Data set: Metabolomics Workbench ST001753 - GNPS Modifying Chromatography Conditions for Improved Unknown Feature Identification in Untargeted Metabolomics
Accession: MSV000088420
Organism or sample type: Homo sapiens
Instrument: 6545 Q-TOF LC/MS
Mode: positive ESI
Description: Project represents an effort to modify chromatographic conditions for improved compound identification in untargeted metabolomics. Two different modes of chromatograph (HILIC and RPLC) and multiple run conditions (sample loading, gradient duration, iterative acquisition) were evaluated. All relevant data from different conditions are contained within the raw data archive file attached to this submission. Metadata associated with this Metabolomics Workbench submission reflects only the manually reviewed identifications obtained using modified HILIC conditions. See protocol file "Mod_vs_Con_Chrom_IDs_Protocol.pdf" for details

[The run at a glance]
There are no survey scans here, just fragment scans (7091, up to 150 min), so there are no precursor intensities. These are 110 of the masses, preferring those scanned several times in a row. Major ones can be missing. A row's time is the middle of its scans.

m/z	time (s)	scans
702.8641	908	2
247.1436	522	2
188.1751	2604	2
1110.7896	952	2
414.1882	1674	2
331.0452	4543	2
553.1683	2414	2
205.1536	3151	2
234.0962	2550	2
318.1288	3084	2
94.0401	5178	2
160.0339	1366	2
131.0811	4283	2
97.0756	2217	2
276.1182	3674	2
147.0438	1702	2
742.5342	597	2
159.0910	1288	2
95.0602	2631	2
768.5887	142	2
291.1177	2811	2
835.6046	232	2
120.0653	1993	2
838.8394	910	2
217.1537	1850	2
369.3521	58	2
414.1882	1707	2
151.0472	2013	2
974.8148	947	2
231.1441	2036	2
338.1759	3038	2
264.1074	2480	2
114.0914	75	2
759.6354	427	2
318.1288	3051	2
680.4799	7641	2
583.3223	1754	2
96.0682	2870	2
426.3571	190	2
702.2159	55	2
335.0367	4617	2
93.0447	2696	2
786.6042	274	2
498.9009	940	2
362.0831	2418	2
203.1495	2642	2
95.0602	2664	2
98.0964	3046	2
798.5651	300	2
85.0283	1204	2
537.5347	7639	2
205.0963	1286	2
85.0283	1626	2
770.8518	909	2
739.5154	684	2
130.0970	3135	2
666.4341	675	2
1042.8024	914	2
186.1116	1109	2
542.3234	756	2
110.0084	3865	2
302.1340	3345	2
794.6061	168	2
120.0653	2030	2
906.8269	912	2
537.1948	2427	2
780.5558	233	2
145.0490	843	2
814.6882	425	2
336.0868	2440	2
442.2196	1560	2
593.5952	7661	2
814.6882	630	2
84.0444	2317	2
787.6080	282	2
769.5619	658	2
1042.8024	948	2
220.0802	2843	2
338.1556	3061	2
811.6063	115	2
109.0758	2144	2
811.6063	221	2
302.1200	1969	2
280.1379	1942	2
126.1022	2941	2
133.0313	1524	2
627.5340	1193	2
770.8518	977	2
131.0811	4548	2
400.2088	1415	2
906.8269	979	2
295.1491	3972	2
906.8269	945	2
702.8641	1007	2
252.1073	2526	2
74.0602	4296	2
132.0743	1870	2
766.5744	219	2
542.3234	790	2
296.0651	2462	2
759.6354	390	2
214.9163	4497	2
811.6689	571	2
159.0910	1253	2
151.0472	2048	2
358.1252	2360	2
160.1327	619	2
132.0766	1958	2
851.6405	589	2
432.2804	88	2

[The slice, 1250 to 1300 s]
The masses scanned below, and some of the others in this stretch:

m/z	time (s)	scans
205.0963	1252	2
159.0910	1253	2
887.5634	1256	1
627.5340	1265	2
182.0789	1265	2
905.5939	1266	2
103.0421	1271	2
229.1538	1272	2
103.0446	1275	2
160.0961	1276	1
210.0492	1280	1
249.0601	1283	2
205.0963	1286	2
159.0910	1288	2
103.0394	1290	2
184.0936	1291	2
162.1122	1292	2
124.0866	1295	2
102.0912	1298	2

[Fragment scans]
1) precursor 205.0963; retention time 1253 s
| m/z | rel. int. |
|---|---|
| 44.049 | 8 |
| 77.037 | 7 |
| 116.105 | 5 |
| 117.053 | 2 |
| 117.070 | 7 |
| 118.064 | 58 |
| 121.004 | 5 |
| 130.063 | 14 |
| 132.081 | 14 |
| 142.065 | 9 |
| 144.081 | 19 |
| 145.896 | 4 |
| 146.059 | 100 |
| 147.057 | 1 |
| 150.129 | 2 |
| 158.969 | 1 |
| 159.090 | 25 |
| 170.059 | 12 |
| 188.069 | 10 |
Likely formula C11H12N2O2 ([M+H]+, ion C11H13N2O2+). Estimated probability 0.94. Likely class: Indoles and derivatives.
Annotated peaks:
  170.059 C11H8NO+
  159.090 C10H11N2+
  146.059 C9H8NO+
  144.081 C10H10N+
  142.065 C10H8N+
  132.081 C9H10N+
  118.064 C8H8N+
  117.070 C9H9+
  77.037 C6H5+
  44.049 C2H6N+

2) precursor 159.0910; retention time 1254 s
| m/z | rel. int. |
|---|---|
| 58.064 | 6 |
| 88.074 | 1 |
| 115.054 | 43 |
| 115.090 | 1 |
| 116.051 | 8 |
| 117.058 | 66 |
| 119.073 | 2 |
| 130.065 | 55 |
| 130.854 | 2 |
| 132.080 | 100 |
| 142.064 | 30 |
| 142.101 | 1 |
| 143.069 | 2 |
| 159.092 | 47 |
The ion is C10H11N2+. Estimated probability 1.00.
Annotated peaks:
  159.092 C10H11N2+ precursor
  142.064 C10H8N+
  132.080 C9H10N+
  130.065 C9H8N+
  117.058 C8H7N+•
  115.054 C9H7+

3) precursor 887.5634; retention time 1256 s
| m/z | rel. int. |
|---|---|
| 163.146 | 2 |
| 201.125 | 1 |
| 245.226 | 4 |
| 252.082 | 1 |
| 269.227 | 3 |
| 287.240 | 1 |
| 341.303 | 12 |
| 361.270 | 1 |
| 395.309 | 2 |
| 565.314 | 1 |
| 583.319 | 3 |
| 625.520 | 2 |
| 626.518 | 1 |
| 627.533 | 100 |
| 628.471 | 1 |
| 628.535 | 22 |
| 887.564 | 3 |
Likely formula C47H83O13P ([M+H]+, ion C47H84O13P+). Estimated probability 0.96. Likely class: Glycerophospholipids.
Annotated peaks:
  887.564 C47H84O13P+ precursor
  627.533 C41H71O4+
  341.303 C21H41O3+

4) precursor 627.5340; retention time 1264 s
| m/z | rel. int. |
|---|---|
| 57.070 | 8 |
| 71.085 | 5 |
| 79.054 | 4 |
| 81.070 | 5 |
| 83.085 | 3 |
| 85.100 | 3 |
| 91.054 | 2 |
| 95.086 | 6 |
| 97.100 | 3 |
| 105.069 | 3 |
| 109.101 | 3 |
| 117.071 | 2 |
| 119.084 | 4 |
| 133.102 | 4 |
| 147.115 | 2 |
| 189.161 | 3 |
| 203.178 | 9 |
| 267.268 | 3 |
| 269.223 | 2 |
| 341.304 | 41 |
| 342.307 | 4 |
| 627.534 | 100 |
Small ions: 133.102 C10H13+, 117.071 C9H9+, 109.101 C8H13+, 97.100 C7H13+, 95.086 C7H11+, 91.054 C7H7+, 83.085 C6H11+, 81.070 C6H9+, 71.085 C5H11+, 57.070 C4H9+.

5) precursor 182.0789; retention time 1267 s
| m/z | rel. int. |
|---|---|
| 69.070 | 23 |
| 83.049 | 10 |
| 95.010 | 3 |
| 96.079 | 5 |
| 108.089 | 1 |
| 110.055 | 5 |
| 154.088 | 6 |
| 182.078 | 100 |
Best ion formula, uncertain: C7H13NNaO3+. A better scan would help confirm this. Estimated probability 0.86.
Annotated peaks:
  182.078 C7H13NNaO3+ precursor
  96.079 C4H11NNa+
  95.010 C3H4NaO2+
  83.049 C5H7O+
  69.070 C5H9+

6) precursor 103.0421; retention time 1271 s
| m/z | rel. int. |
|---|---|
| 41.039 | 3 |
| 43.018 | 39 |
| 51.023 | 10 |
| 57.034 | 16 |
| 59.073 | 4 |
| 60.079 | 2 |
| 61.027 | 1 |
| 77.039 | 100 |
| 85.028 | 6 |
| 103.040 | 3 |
Not annotated.

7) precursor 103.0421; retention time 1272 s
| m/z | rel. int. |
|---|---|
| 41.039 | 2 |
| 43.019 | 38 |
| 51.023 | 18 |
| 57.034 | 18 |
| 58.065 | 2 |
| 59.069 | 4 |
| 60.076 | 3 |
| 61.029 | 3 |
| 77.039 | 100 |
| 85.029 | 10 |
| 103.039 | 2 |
No confident match or formula.

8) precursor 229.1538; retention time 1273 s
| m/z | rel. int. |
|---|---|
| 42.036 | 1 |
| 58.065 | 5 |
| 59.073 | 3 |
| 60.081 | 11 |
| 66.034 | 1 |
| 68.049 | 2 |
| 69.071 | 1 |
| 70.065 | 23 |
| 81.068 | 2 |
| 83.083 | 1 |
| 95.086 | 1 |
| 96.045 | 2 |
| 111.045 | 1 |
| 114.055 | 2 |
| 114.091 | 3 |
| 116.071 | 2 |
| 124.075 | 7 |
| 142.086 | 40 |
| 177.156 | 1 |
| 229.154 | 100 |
Tentatively Tmap, CC(C(=O)N1CCCC1C(=O)[O-])[N+](C)(C)C or a related isomer (C11H21N2O3, [M]+). Estimated probability 0.51. Likely class: Carboxylic acids and derivatives.
Annotated peaks:
  229.154 C11H21N2O3+ precursor
  142.086 C7H12NO2+
  124.075 C7H10NO+
  116.071 C5H10NO2+
  114.091 C6H12NO+
  114.055 C5H8NO2+
  96.045 C5H6NO+
  70.065 C4H8N+
  68.049 C4H6N+
  60.081 C3H10N+
  58.065 C3H8N+
Possible structures for C11H20N2O3 [M]+ (probability):
  Tmap, CC(C(=O)N1CCCC1C(=O)[O-])[N+](C)(C)C (40%)
  not listed (60%)

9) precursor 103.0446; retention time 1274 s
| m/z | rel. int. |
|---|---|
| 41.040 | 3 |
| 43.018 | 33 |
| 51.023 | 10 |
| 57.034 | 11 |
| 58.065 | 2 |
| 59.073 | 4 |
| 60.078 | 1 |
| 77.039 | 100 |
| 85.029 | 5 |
No confident match or formula.

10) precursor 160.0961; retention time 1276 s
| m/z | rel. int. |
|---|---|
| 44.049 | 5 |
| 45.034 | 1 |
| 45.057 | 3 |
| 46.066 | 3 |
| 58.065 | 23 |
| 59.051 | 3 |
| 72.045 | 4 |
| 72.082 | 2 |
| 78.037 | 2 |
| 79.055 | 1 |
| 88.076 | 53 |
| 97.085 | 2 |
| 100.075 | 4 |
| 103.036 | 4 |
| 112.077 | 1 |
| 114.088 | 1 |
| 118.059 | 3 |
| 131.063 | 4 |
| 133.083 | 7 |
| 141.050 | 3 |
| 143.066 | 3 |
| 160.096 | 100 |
Likely Betonicine, C[N+]1(C)CC(O)CC1C(=O)[O-] or a close isomer (C7H13NO3, [M+H]+). Estimated probability 0.79.
Annotated peaks:
  160.096 C7H14NO3+ precursor
  100.075 C5H10NO+
  88.076 C4H10NO+
  72.082 C4H10N+
  72.045 C3H6NO+
  58.065 C3H8N+
  46.066 C2H8N+
  44.049 C2H6N+
Possible structures (probability):
  Betonicine, C[N+]1(C)CC(O)CC1C(=O)[O-] as [M+H]+ (40%)
  4-methyl-1,4-oxazepane-6-carboxylic acid, CN1CCOCC(C(=O)O)C1 as [M+H]+ (5%)
  4-hydroxy-1,1-dimethyl-3-pyrrolidin-1-iumcarboxylic acid, C[N+]1(C)CC(O)C(C(=O)O)C1 as [M]+ (4%)
  not listed (51%)

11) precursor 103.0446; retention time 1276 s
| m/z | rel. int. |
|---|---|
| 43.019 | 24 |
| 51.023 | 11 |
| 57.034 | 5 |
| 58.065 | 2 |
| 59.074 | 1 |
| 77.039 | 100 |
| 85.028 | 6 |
No confident match or formula.

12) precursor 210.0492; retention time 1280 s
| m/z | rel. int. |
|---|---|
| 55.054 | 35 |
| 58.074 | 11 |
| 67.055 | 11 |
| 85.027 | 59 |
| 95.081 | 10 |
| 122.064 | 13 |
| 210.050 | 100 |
Small ions: 55.054 C4H7+.

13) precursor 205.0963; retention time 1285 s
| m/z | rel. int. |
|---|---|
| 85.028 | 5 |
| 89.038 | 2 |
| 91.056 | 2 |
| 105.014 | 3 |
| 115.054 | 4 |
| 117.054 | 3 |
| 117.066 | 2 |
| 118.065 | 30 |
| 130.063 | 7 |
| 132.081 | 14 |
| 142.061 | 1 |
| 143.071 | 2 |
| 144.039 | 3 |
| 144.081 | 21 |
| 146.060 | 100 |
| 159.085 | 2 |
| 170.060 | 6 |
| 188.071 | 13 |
Likely formula C11H12N2O2 ([M+H]+, ion C11H13N2O2+). Estimated probability 0.96. Likely class: Indoles and derivatives.
Annotated peaks:
  188.071 C11H10NO2+
  170.060 C11H8NO+
  146.060 C9H8NO+
  144.081 C10H10N+
  132.081 C9H10N+
  118.065 C8H8N+
  85.028 C4H5O2+

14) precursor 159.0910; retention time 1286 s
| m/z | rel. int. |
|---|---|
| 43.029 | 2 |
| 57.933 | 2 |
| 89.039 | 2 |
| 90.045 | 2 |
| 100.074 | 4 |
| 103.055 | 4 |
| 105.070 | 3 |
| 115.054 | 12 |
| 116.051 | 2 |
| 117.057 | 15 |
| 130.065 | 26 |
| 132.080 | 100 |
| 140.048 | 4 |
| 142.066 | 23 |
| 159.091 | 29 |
Likely formula C10H10N2 ([M+H]+, ion C10H11N2+). Estimated probability 0.80.
Annotated peaks:
  159.091 C10H11N2+ precursor
  142.066 C10H8N+
  132.080 C9H10N+
  130.065 C9H8N+
  117.057 C8H7N+•
  115.054 C9H7+
  103.055 C8H7+

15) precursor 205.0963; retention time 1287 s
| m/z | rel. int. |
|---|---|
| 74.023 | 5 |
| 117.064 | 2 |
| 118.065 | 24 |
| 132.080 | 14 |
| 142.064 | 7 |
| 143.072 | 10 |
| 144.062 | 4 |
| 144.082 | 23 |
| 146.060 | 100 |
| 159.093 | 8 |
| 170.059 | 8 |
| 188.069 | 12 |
Likely formula C11H12N2O2 ([M+H]+, ion C11H13N2O2+). Estimated probability 0.95. Likely class: Indoles and derivatives.
Annotated peaks:
  170.059 C11H8NO+
  146.060 C9H8NO+
  144.082 C10H10N+
  132.080 C9H10N+
  118.065 C8H8N+
  74.023 C2H4NO2+

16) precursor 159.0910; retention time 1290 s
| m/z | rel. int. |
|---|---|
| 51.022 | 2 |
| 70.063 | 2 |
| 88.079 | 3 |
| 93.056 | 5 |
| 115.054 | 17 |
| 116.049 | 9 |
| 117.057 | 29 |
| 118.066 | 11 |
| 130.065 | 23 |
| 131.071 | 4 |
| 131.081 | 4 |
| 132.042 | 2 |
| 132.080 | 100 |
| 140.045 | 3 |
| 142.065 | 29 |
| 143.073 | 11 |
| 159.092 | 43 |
Likely formula C10H10N2 ([M+H]+, ion C10H11N2+). Estimated probability 0.79.
Annotated peaks:
  159.092 C10H11N2+ precursor
  143.073 C10H9N+•
  142.065 C10H8N+
  132.080 C9H10N+
  130.065 C9H8N+
  118.066 C8H8N+
  117.057 C8H7N+•
  116.049 C8H6N+
  115.054 C9H7+

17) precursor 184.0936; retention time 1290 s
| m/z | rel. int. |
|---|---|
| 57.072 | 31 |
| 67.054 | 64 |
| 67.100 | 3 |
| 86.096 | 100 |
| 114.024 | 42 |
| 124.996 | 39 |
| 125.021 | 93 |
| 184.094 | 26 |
Best ion formula, uncertain: C7H15NNaO3+. Estimated probability 0.81.
Annotated peaks:
  184.094 C7H15NNaO3+ precursor
  125.021 C4H6NaO3+
  86.096 C5H12N+
  67.054 C5H7+

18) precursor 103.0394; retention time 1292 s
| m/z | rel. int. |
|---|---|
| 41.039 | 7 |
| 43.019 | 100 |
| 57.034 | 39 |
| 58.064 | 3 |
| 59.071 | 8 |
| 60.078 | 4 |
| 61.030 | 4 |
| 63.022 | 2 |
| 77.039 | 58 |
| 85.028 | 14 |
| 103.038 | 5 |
The ion is C4H7O3+. May be an in-source fragment. Estimated probability 1.00.
Annotated peaks:
  103.038 C4H7O3+ precursor
  85.028 C4H5O2+
  57.034 C3H5O+
  43.019 C2H3O+
  41.039 C3H5+

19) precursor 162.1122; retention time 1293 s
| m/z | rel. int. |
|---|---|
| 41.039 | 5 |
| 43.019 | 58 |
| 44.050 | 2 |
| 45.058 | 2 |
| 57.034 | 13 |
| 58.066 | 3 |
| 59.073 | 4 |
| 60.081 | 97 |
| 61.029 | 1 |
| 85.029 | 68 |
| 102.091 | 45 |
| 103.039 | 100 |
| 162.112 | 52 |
The ion is C7H16NO3+. Estimated probability 1.00. Likely class: Organonitrogen compounds.
Annotated peaks:
  162.112 C7H16NO3+ precursor
  103.039 C4H7O3+
  102.091 C5H12NO+
  85.029 C4H5O2+
  60.081 C3H10N+
  57.034 C3H5O+
  43.019 C2H3O+
  41.039 C3H5+

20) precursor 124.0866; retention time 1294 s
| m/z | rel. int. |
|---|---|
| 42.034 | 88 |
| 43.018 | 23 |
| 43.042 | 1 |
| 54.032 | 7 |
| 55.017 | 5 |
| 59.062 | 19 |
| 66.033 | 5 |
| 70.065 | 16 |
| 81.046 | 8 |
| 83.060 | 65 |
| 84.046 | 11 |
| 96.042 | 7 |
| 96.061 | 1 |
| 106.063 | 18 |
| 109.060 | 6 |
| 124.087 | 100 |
The ion is C6H10N3+. Estimated probability 1.00.
Annotated peaks:
  124.087 C6H10N3+ precursor
  83.060 C4H7N2+
  81.046 C4H5N2+
  70.065 C4H8N+
  66.033 C4H4N+
  42.034 C2H4N+

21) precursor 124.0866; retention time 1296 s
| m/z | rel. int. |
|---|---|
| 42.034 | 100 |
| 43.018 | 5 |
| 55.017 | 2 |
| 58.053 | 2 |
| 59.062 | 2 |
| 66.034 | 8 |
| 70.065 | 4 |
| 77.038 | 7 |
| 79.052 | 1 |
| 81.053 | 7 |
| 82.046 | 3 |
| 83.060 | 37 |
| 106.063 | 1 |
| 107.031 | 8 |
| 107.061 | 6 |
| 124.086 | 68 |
The ion is C6H10N3+. Estimated probability 1.00.
Annotated peaks:
  124.086 C6H10N3+ precursor
  107.061 C6H7N2+
  83.060 C4H7N2+
  66.034 C4H4N+
  42.034 C2H4N+

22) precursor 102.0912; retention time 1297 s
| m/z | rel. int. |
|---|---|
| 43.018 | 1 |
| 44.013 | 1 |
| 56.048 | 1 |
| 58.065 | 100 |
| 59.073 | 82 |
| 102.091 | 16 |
The ion is C5H12NO+. Estimated probability 0.97. Likely class: Organonitrogen compounds.
Annotated peaks:
  102.091 C5H12NO+ precursor
  58.065 C3H8N+

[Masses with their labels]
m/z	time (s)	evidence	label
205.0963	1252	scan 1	probably C11H12N2O2 [M+H]+
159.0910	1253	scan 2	C10H11N2+
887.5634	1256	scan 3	probably C47H83O13P [M+H]+
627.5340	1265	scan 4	unassigned
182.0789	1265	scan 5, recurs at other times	tentatively C7H13NNaO3+ (perhaps background, or a peak's tail)
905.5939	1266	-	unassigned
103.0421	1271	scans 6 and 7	unassigned
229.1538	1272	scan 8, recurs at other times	tentatively Tmap or an isomer, C11H21N2O3 [M]+ (perhaps background, or a peak's tail)
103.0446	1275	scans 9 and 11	unassigned
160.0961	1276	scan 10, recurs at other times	likely Betonicine or an isomer, C7H13NO3 [M+H]+ (perhaps background, or a peak's tail)
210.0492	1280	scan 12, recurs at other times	unassigned (perhaps background, or a peak's tail)
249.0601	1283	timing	probably [M+2Na-H]+ of the molecule that gives 205.0963 (C11H12N2O2)
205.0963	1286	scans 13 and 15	probably C11H12N2O2 [M+H]+
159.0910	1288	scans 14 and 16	probably C10H10N2 [M+H]+
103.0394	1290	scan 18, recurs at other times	C4H7O3+ (perhaps background, or a peak's tail)
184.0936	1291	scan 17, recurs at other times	tentatively C7H15NNaO3+ (perhaps background, or a peak's tail)
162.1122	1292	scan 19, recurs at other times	C7H16NO3+ (perhaps background, or a peak's tail)
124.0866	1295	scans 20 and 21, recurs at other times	C6H10N3+ (perhaps background, or a peak's tail)
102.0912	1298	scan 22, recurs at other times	C5H12NO+ (perhaps background, or a peak's tail)

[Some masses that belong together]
- At 1286 s, 2 masses probably come from one molecule, C11H12N2O2: 205.0963 [M+H]+ and 249.0601 [M+2Na-H]+.